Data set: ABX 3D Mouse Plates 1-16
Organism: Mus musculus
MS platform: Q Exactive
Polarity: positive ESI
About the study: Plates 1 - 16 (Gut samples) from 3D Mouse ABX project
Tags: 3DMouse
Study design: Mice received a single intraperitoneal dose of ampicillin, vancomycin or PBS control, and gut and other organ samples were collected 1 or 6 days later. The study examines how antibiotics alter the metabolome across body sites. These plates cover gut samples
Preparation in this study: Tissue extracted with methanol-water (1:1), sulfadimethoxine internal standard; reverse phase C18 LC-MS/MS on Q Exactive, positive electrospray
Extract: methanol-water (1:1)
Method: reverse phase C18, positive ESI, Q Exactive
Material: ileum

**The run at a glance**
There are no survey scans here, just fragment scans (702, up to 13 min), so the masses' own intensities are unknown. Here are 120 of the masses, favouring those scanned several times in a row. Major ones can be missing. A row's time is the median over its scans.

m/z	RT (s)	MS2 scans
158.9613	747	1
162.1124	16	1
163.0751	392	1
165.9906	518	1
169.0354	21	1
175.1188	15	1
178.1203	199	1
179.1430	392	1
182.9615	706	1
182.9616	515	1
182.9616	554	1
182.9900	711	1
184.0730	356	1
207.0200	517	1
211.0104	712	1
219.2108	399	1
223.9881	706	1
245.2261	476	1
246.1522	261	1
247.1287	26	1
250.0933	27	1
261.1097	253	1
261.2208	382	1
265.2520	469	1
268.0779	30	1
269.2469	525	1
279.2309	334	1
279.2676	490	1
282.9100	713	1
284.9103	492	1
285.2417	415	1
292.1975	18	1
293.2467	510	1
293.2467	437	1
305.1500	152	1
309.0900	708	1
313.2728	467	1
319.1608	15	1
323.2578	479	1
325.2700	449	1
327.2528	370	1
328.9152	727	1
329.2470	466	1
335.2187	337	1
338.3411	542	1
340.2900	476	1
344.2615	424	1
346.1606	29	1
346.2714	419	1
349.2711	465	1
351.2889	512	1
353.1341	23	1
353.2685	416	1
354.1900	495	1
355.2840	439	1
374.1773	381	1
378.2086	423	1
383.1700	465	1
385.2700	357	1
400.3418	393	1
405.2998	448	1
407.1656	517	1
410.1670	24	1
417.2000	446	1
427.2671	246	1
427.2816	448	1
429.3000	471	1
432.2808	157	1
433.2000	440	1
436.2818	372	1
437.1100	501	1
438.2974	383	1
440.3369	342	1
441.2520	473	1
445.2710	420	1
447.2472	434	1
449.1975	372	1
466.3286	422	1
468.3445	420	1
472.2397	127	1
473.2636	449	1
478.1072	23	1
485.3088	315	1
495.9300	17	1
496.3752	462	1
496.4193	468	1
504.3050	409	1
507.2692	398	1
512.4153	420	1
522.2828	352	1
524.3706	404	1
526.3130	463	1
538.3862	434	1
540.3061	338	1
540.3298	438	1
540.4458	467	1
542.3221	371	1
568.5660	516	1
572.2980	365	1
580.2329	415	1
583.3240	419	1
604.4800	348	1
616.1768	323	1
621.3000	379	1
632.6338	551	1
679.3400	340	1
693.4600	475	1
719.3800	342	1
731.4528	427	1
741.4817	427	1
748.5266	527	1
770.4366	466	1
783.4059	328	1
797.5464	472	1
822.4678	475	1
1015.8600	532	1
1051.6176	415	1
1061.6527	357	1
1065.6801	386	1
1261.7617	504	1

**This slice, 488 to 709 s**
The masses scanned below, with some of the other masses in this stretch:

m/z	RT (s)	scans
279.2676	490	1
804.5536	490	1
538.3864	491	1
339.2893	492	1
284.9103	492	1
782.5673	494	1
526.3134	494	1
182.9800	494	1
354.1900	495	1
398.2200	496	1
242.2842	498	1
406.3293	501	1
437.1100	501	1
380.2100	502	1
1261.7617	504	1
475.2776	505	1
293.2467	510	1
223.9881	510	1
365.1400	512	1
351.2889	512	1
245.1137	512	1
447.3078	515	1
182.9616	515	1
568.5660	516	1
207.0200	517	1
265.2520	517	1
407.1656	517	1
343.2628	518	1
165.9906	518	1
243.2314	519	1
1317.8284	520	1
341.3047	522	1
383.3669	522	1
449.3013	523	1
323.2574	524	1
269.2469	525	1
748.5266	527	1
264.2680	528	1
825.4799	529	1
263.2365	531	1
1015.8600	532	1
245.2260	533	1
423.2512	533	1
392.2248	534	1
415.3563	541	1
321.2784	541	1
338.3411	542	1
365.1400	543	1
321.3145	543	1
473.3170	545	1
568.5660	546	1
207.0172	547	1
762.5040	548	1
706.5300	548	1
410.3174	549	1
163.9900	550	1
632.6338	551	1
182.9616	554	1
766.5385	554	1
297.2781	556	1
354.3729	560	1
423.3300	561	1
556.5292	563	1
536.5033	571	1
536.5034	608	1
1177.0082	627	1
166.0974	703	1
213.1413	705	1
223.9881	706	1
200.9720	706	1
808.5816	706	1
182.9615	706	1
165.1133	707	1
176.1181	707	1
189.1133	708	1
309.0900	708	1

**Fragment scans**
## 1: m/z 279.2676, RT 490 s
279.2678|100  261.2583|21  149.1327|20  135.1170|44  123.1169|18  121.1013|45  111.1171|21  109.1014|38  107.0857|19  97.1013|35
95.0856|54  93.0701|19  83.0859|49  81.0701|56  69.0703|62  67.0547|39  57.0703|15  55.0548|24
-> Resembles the [M+H-H2O]+ spectrum of FA 18:1 (m/z 265.2526); the precursor differs by +CH2. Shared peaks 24, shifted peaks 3. That gives C19H35O+. Suggests one more CH2 (methylated form or homolog).
Peak assignments:
279.2678 precursor
261.2583 C19H33+ (loss of H2O)
149.1327 C11H17+
135.1170 C10H15+
123.1169 C9H15+
121.1013 C9H13+
111.1171 C8H15+
109.1014 C8H13+
107.0857 C8H11+
97.1013 C7H13+
95.0856 C7H11+
93.0701 C7H9+
83.0859 C6H11+
81.0701 C6H9+
69.0703 C5H9+
67.0547 C5H7+
57.0703 C4H9+
55.0548 C4H7+

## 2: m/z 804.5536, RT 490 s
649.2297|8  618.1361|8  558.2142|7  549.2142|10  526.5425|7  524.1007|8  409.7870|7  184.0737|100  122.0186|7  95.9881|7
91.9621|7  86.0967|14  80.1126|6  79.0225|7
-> Lipid: PC 38:7 (C46H78NO8P, [M+H]+).
Peak assignments:
184.0737 C5H15NO4P+
86.0967 C5H12N+

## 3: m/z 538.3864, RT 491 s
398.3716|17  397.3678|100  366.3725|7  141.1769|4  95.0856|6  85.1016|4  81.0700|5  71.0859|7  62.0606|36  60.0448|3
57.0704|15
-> [M+H]+ of LPE 22:0, C27H56NO7P (rule-based lipid annotation). The spectrum gives chain length, not branching or attachment site.
Peak assignments:
397.3678 C25H49O3+
366.3725 C24H48NO+
95.0856 C7H11+
81.0700 C6H9+
71.0859 C5H11+
62.0606 C2H8NO+
57.0704 C4H9+

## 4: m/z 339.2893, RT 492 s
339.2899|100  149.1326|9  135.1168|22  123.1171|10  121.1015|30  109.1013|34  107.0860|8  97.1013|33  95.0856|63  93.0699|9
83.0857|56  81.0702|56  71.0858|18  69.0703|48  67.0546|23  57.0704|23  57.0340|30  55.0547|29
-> C21H39O3+; most likely C21H40O4 as [M+H-H2O]+. No structure assigned. Estimated probability 0.98.
Peak assignments:
339.2899 precursor
149.1326 C11H17+
135.1168 C10H15+
123.1171 C9H15+
121.1015 C9H13+
109.1013 C8H13+
107.0860 C8H11+
97.1013 C7H13+
95.0856 C7H11+
93.0699 C7H9+
83.0857 C6H11+
81.0702 C6H9+
71.0858 C5H11+
69.0703 C5H9+
67.0546 C5H7+
57.0704 C4H9+
57.0340 C3H5O+
55.0547 C4H7+

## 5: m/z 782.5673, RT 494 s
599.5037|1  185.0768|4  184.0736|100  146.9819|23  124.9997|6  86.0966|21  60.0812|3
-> The ion is C42H82NNaO8P+. Estimated probability 0.95. Likely class: Glycerophospholipids.
Peak assignments:
146.9819 C2H5NaO4P+
86.0966 C5H12N+

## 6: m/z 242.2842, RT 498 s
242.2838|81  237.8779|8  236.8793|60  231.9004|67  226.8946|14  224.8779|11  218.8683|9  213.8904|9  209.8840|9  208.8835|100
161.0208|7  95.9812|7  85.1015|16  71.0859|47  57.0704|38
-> The ion is C16H36N+. Much of the strong signal is not assigned to this ion.

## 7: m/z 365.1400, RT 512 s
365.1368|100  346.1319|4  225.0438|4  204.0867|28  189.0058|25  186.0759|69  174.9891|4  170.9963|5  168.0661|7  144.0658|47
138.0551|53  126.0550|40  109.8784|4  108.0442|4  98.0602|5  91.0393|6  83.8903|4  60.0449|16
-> Small ions: 168.0661 C8H10NO3+, 144.0658 C6H10NO3+, 138.0551 C7H8NO2+, 126.0550 C6H8NO2+, 108.0442 C6H6NO+, 98.0602 C5H8NO+, 91.0393 C3H7O3+, 60.0449 C2H6NO+. No formula scored well. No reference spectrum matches.

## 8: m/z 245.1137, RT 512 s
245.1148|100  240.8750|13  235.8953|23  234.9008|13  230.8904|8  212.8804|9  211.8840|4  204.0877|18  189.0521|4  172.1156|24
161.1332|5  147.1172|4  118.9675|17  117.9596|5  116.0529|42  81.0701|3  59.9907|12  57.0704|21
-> Ion formula probably C11H21N2S2+. A better scan would help confirm this. Estimated probability 0.82.
Peak assignments:
245.1148 precursor
204.0877 C9H18NS2+ (loss of C2H3N)
189.0521 C7H13N2S2+ (loss of C4H8)
172.1156 C9H18NS+ (loss of C2H3NS)
147.1172 C11H15+
116.0529 C5H10NS+
81.0701 C6H9+
59.9907 CH2NS+
57.0704 C4H9+

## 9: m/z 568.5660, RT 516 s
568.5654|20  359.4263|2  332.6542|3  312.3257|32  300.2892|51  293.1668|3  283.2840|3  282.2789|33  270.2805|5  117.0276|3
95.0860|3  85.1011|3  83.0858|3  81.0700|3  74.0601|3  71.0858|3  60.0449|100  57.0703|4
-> Ion formula probably C36H74NO3+. Estimated probability 0.67.
Peak assignments:
568.5654 precursor
312.3257 C20H42NO+
300.2892 C18H38NO2+
282.2789 C18H36NO+
270.2805 C17H36NO+
60.0449 C2H6NO+

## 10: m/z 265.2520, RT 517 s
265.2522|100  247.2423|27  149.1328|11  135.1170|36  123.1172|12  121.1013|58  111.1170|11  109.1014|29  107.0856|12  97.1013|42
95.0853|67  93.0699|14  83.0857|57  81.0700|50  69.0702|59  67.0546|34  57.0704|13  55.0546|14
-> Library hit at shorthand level: FA 18:1 | C18H34O2 | [M+H-H2O]+. Double-bond position and branching are not determined.
Peak assignments:
265.2522 precursor
247.2423 C18H31+ (loss of H2O)
149.1328 C11H17+
135.1170 C10H15+
123.1172 C9H15+
121.1013 C9H13+
111.1170 C8H15+
109.1014 C8H13+
107.0856 C8H11+
97.1013 C7H13+
95.0853 C7H11+
93.0699 C7H9+
83.0857 C6H11+
81.0700 C6H9+
69.0702 C5H9+
67.0546 C5H7+
57.0704 C4H9+
55.0546 C4H7+

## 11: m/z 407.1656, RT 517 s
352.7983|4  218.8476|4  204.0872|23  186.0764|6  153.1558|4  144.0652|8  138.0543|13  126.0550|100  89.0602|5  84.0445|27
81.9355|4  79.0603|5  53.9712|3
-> [M+H-H2O]+ of C16H28N2O11; best candidate, uncertain: NAGOS-2, CC(=O)NC1C(O)OC(CO)C(OC2OC(CO)C(O)C(O)C2NC(C)=O)C1O. Estimated probability 0.64.
Peak assignments:
204.0872 C8H14NO5+
186.0764 C8H12NO4+
144.0652 C6H10NO3+
138.0543 C7H8NO2+
126.0550 C6H8NO2+
89.0602 C4H9O2+
84.0445 C4H6NO+
Possible structures for C16H28N2O11 [M+H-H2O]+ (probability):
NAGOS-2, CC(=O)NC1C(O)OC(CO)C(OC2OC(CO)C(O)C(O)C2NC(C)=O)C1O (64%)
GlcpNAc-(1->3)-GalpNAc, CC(=O)NC1C(OC2C(O)C(CO)OC(O)C2NC(C)=O)OC(CO)C(O)C1O (7%)
CC(=O)NC1C(O)OC(COC2OC(CO)C(O)C(O)C2NC(C)=O)C(O)C1O (3%)
something else (26%)

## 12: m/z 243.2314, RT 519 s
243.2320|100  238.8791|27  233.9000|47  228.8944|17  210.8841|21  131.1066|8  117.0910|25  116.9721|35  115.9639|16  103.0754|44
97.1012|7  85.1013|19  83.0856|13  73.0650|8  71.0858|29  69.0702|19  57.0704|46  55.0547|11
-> C15H31O2+; most likely C15H30O2 as [M+H]+. No structure assigned. Estimated probability 0.99.
Peak assignments:
243.2320 precursor
131.1066 C7H15O2+
117.0910 C6H13O2+
103.0754 C5H11O2+
97.1012 C7H13+
85.1013 C6H13+
83.0856 C6H11+
73.0650 C4H9O+
71.0858 C5H11+
69.0702 C5H9+
57.0704 C4H9+
55.0547 C4H7+
Possible structures for C15H30O2 [M+H]+ (probability):
Methyl tetradecanoate, CCCCCCCCCCCCCC(=O)OC (6%)
Methyl 2,4,8-trimethylundecanoate, CCCC(C)CCCC(C)CC(C)C(=O)OC (3%)
something else (91%)

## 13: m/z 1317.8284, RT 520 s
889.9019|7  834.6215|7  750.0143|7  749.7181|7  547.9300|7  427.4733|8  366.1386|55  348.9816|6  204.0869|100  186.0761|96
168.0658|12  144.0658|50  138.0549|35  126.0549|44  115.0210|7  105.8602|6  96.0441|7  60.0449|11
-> Small ions: 168.0658 C8H10NO3+, 144.0658 C6H10NO3+, 138.0549 C7H8NO2+, 126.0549 C6H8NO2+, 60.0449 C2H6NO+. No formula scored well. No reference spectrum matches.

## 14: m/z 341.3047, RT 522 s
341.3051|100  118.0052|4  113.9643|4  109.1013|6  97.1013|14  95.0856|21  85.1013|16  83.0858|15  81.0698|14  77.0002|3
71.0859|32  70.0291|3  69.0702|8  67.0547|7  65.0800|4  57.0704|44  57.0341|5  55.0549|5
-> The ion is C21H41O3+. Estimated probability 1.00. Likely class: Glycerolipids.
Peak assignments:
341.3051 precursor
109.1013 C8H13+
97.1013 C7H13+
95.0856 C7H11+
85.1013 C6H13+
83.0858 C6H11+
81.0698 C6H9+
71.0859 C5H11+
69.0702 C5H9+
67.0547 C5H7+
57.0704 C4H9+
57.0341 C3H5O+
55.0549 C4H7+

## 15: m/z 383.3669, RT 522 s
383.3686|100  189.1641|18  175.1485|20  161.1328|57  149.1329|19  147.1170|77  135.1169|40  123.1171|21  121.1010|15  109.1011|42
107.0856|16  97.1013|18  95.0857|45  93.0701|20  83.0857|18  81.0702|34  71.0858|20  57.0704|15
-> The ion is C28H47+. Estimated probability 1.00. Likely class: Steroids and steroid derivatives.
Peak assignments:
383.3686 precursor
189.1641 C14H21+
175.1485 C13H19+
161.1328 C12H17+
149.1329 C11H17+
147.1170 C11H15+
135.1169 C10H15+
123.1171 C9H15+
121.1010 C9H13+
109.1011 C8H13+
107.0856 C8H11+
97.1013 C7H13+
95.0857 C7H11+
93.0701 C7H9+
83.0857 C6H11+
81.0702 C6H9+
71.0858 C5H11+
57.0704 C4H9+

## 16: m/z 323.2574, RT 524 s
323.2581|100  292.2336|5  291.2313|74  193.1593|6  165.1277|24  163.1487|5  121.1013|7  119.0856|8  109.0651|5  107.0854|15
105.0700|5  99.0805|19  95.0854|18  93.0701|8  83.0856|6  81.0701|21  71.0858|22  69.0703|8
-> The ion is C20H35O3+. Estimated probability 1.00.
Peak assignments:
323.2581 precursor
291.2313 C19H31O2+ (loss of CH4O)
193.1593 C13H21O+
165.1277 C11H17O+
163.1487 C12H19+
121.1013 C9H13+
119.0856 C9H11+
109.0651 C7H9O+
107.0854 C8H11+
105.0700 C8H9+
99.0805 C6H11O+
95.0854 C7H11+
93.0701 C7H9+
83.0856 C6H11+
81.0701 C6H9+
71.0858 C5H11+
69.0703 C5H9+

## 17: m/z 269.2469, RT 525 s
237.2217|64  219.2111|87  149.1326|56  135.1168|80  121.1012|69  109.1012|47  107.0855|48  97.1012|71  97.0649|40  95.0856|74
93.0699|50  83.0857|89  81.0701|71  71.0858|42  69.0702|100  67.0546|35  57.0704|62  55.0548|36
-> The ion is C17H33O2+. Estimated probability 1.00. Likely class: Fatty Acyls.
Peak assignments:
237.2217 C16H29O+ (loss of CH4O)
219.2111 C16H27+
135.1168 C10H15+
121.1012 C9H13+
109.1012 C8H13+
107.0855 C8H11+
97.1012 C7H13+
97.0649 C6H9O+
95.0856 C7H11+
93.0699 C7H9+
83.0857 C6H11+
81.0701 C6H9+
71.0858 C5H11+
69.0702 C5H9+
67.0546 C5H7+
57.0704 C4H9+
55.0548 C4H7+
Possible structures for C17H34O3 [M+H-H2O]+ (probability):
methyl 7-hydroxyhexadecanoate, CCCCCCCCCC(O)CCCCCC(=O)OC (7%)
methyl 10-hydroxyhexadecanoate, CCCCCCC(O)CCCCCCCCC(=O)OC (7%)
methyl 8-hydroxyhexadecanoate, CCCCCCCCC(O)CCCCCCC(=O)OC (6%)
methyl 6-hydroxyhexadecanoate, CCCCCCCCCCC(O)CCCCC(=O)OC (5%)
methyl 9-hydroxyhexadecanoate, CCCCCCCC(O)CCCCCCCC(=O)OC (3%)
something else (72%)

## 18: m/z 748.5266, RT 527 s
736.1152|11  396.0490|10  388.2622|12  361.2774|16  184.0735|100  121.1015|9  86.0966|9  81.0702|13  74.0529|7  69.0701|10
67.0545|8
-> The ion is C43H75NO7P+. Estimated probability 0.92. Likely class: Glycerophospholipids.
Peak assignments:
388.2622 C20H39NO4P+
361.2774 C26H35N+•
184.0735 C5H15NO4P+
121.1015 C9H13+
86.0966 C5H12N+
81.0702 C6H9+
69.0701 C5H9+
67.0545 C5H7+

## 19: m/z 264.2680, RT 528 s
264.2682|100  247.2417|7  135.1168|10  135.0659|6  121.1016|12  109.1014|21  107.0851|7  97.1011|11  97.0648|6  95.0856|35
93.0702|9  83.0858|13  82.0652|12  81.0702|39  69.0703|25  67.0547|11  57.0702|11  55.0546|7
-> The ion is C18H34N+. Estimated probability 1.00.
Peak assignments:
264.2682 precursor
247.2417 C18H31+ (loss of NH3)
135.1168 C10H15+
121.1016 C9H13+
109.1014 C8H13+
107.0851 C8H11+
97.1011 C7H13+
95.0856 C7H11+
93.0702 C7H9+
83.0858 C6H11+
82.0652 C5H8N+
81.0702 C6H9+
69.0703 C5H9+
67.0547 C5H7+
57.0702 C4H9+
55.0546 C4H7+

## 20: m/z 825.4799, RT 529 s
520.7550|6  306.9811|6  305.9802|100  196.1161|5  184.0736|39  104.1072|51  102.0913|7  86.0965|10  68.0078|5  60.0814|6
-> Small ions: 104.1072 C5H14NO+, 102.0913 C5H12NO+, 86.0965 C5H12N+, 60.0814 C3H10N+. No formula scored well. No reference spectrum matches.

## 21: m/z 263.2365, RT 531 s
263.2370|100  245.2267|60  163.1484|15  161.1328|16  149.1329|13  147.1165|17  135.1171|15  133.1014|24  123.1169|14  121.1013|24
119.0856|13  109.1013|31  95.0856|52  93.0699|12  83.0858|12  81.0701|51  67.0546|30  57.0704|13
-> The ion is C18H31O+. Estimated probability 1.00.
Peak assignments:
263.2370 precursor
245.2267 C18H29+ (loss of H2O)
163.1484 C12H19+
161.1328 C12H17+
149.1329 C11H17+
147.1165 C11H15+
135.1171 C10H15+
133.1014 C10H13+
123.1169 C9H15+
121.1013 C9H13+
119.0856 C9H11+
109.1013 C8H13+
95.0856 C7H11+
93.0699 C7H9+
83.0858 C6H11+
81.0701 C6H9+
67.0546 C5H7+
57.0704 C4H9+

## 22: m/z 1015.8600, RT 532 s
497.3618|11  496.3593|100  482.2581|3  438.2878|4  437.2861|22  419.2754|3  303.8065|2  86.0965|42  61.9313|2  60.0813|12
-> Small ions: 86.0965 C5H12N+, 60.0813 C3H10N+. No formula scored well. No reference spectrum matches.

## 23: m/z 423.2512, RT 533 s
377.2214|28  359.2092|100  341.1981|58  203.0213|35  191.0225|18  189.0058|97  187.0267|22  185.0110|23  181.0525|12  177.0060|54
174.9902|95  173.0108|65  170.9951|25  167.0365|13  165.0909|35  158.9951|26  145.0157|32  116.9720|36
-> No formula scored well. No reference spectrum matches.

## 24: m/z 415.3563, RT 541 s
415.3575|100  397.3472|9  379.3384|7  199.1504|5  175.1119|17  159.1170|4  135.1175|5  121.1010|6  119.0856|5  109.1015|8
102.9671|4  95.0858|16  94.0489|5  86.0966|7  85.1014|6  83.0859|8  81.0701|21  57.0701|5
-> Mass differences fit H2O to 397.3472. Small ions: 159.1170 C12H15+, 135.1175 C10H15+, 121.1010 C9H13+, 119.0856 C9H11+, 109.1015 C8H13+, 95.0858 C7H11+, 86.0966 C5H12N+, 85.1014 C6H13+, 83.0859 C6H11+, 81.0701 C6H9+, 57.0701 C4H9+. No formula scored well. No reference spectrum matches.

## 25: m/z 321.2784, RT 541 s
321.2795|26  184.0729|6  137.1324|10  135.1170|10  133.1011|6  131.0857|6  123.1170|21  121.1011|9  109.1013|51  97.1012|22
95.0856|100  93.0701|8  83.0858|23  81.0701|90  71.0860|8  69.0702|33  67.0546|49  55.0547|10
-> A weak lead: FA 20:2;O methyl ester, C21H38O3, [M+H-H2O]+. Estimated probability 0.84.
Peak assignments:
321.2795 precursor
137.1324 C10H17+
135.1170 C10H15+
133.1011 C10H13+
131.0857 C10H11+
123.1170 C9H15+
121.1011 C9H13+
109.1013 C8H13+
97.1012 C7H13+
95.0856 C7H11+
93.0701 C7H9+
83.0858 C6H11+
81.0701 C6H9+
71.0860 C5H11+
69.0702 C5H9+
67.0546 C5H7+
55.0547 C4H7+

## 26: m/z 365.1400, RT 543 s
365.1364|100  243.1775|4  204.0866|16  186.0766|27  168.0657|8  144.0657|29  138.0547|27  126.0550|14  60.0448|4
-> Small ions: 144.0657 C6H10NO3+, 138.0547 C7H8NO2+, 126.0550 C6H8NO2+, 60.0448 C2H6NO+. No formula scored well. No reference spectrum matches.

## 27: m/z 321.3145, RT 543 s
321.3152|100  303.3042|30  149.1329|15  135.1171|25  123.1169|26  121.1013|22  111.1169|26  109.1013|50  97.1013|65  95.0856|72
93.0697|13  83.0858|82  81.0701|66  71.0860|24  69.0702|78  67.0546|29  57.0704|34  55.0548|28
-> The ion is C22H41O+. Estimated probability 1.00.
Peak assignments:
321.3152 precursor
303.3042 C22H39+ (loss of H2O)
149.1329 C11H17+
135.1171 C10H15+
123.1169 C9H15+
121.1013 C9H13+
111.1169 C8H15+
109.1013 C8H13+
97.1013 C7H13+
95.0856 C7H11+
93.0697 C7H9+
83.0858 C6H11+
81.0701 C6H9+
71.0860 C5H11+
69.0702 C5H9+
67.0546 C5H7+
57.0704 C4H9+
55.0548 C4H7+

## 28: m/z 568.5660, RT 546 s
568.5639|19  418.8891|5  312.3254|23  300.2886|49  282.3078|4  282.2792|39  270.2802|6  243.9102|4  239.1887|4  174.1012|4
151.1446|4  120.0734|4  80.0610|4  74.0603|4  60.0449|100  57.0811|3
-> Ion formula probably C36H74NO3+. Estimated probability 0.67.
Peak assignments:
568.5639 precursor
312.3254 C20H42NO+
282.2792 C18H36NO+
270.2802 C17H36NO+
74.0603 C3H8NO+
60.0449 C2H6NO+

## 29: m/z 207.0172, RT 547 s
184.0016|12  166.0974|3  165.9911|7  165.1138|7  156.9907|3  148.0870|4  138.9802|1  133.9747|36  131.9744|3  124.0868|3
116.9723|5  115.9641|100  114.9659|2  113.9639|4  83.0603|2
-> Reads as inorganic or metal-containing ion. A better scan would help confirm this. Estimated probability 0.78.

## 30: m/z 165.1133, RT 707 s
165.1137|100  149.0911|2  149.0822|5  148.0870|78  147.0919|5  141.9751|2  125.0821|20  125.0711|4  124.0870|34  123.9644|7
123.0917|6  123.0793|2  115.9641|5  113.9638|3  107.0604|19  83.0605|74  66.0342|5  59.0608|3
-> The ion is C8H13N4+. Estimated probability 1.00.
Peak assignments:
165.1137 precursor
149.0822 C7H9N4+ (loss of CH4)
148.0870 C8H10N3+ (loss of NH3)
125.0821 C5H9N4+ (loss of C3H4)
124.0870 C6H10N3+ (loss of C2H3N)
123.0917 C7H11N2+ (loss of CH2N2)
107.0604 C6H7N2+ (loss of C2H6N2)
83.0605 C4H7N2+ (loss of C4H6N2)
66.0342 C4H4N+ (loss of C4H9N3)
59.0608 C2H7N2+

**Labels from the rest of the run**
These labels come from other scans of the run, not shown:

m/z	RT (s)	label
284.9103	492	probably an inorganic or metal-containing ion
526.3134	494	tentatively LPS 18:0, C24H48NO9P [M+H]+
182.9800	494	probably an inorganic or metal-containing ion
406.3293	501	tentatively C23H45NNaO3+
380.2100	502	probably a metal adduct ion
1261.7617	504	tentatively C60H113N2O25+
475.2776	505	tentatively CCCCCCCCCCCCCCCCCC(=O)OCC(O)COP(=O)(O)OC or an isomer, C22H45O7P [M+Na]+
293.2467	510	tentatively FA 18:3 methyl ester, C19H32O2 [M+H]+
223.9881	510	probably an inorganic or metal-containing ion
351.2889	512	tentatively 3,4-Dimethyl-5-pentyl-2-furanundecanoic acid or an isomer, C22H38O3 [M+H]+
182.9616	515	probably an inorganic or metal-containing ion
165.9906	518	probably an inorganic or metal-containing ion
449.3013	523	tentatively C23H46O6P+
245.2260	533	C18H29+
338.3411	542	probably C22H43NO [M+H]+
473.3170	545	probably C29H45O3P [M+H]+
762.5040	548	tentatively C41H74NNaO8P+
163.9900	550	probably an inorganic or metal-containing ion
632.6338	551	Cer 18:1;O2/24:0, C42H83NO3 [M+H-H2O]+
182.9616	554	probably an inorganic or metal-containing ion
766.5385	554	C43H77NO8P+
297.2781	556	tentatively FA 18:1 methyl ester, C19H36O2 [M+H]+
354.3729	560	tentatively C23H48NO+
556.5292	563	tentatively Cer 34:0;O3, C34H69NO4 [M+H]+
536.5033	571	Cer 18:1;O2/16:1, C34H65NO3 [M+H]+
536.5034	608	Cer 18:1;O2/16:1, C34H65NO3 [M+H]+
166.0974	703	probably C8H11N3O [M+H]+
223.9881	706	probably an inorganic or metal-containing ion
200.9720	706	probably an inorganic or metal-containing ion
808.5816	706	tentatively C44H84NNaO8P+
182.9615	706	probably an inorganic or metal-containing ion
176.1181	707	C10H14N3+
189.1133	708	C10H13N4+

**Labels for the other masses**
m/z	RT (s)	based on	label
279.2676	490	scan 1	C19H35O+
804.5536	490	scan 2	PC 38:7, C46H78NO8P [M+H]+
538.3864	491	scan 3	LPE 22:0, C27H56NO7P [M+H]+
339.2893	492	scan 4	probably C21H40O4 [M+H-H2O]+
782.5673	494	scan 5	C42H82NNaO8P+
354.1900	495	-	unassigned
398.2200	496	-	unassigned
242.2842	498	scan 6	probably C16H36N+ (the spectrum may be mixed)
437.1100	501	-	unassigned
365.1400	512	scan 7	unassigned
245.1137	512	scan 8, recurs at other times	tentatively C11H21N2S2+ (perhaps background, or a peak's tail)
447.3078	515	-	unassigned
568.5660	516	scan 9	tentatively C36H74NO3+
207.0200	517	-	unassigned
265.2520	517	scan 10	putatively FA 18:1, C18H34O2 [M+H-H2O]+
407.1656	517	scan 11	tentatively NAGOS-2, C16H28N2O11 [M+H-H2O]+
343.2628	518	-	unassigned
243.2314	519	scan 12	probably C15H30O2 [M+H]+
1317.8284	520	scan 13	unassigned
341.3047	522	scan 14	C21H41O3+
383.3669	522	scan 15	C28H47+
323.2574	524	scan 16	C20H35O3+
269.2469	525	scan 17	C17H33O2+
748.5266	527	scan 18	C43H75NO7P+
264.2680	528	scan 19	C18H34N+
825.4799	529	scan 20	unassigned
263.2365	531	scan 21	C18H31O+
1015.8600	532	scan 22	unassigned
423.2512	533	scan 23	unassigned
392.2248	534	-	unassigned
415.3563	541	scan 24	unassigned
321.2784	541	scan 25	tentatively FA 20:2;O methyl ester, C21H38O3 [M+H-H2O]+
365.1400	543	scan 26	unassigned
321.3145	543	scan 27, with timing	probably [M+H-NH3]+ of the molecule that gives 338.3411 (C22H43NO)
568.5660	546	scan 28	tentatively C36H74NO3+
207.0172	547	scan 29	probably an inorganic or metal-containing ion
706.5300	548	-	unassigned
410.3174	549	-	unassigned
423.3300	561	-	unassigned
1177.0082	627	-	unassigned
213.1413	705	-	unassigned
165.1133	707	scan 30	C8H13N4+
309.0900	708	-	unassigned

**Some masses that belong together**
- At 542 s, 2 masses probably come from one molecule, C22H43NO: 338.3411 [M+H]+ and 321.3145 [M+H-NH3]+.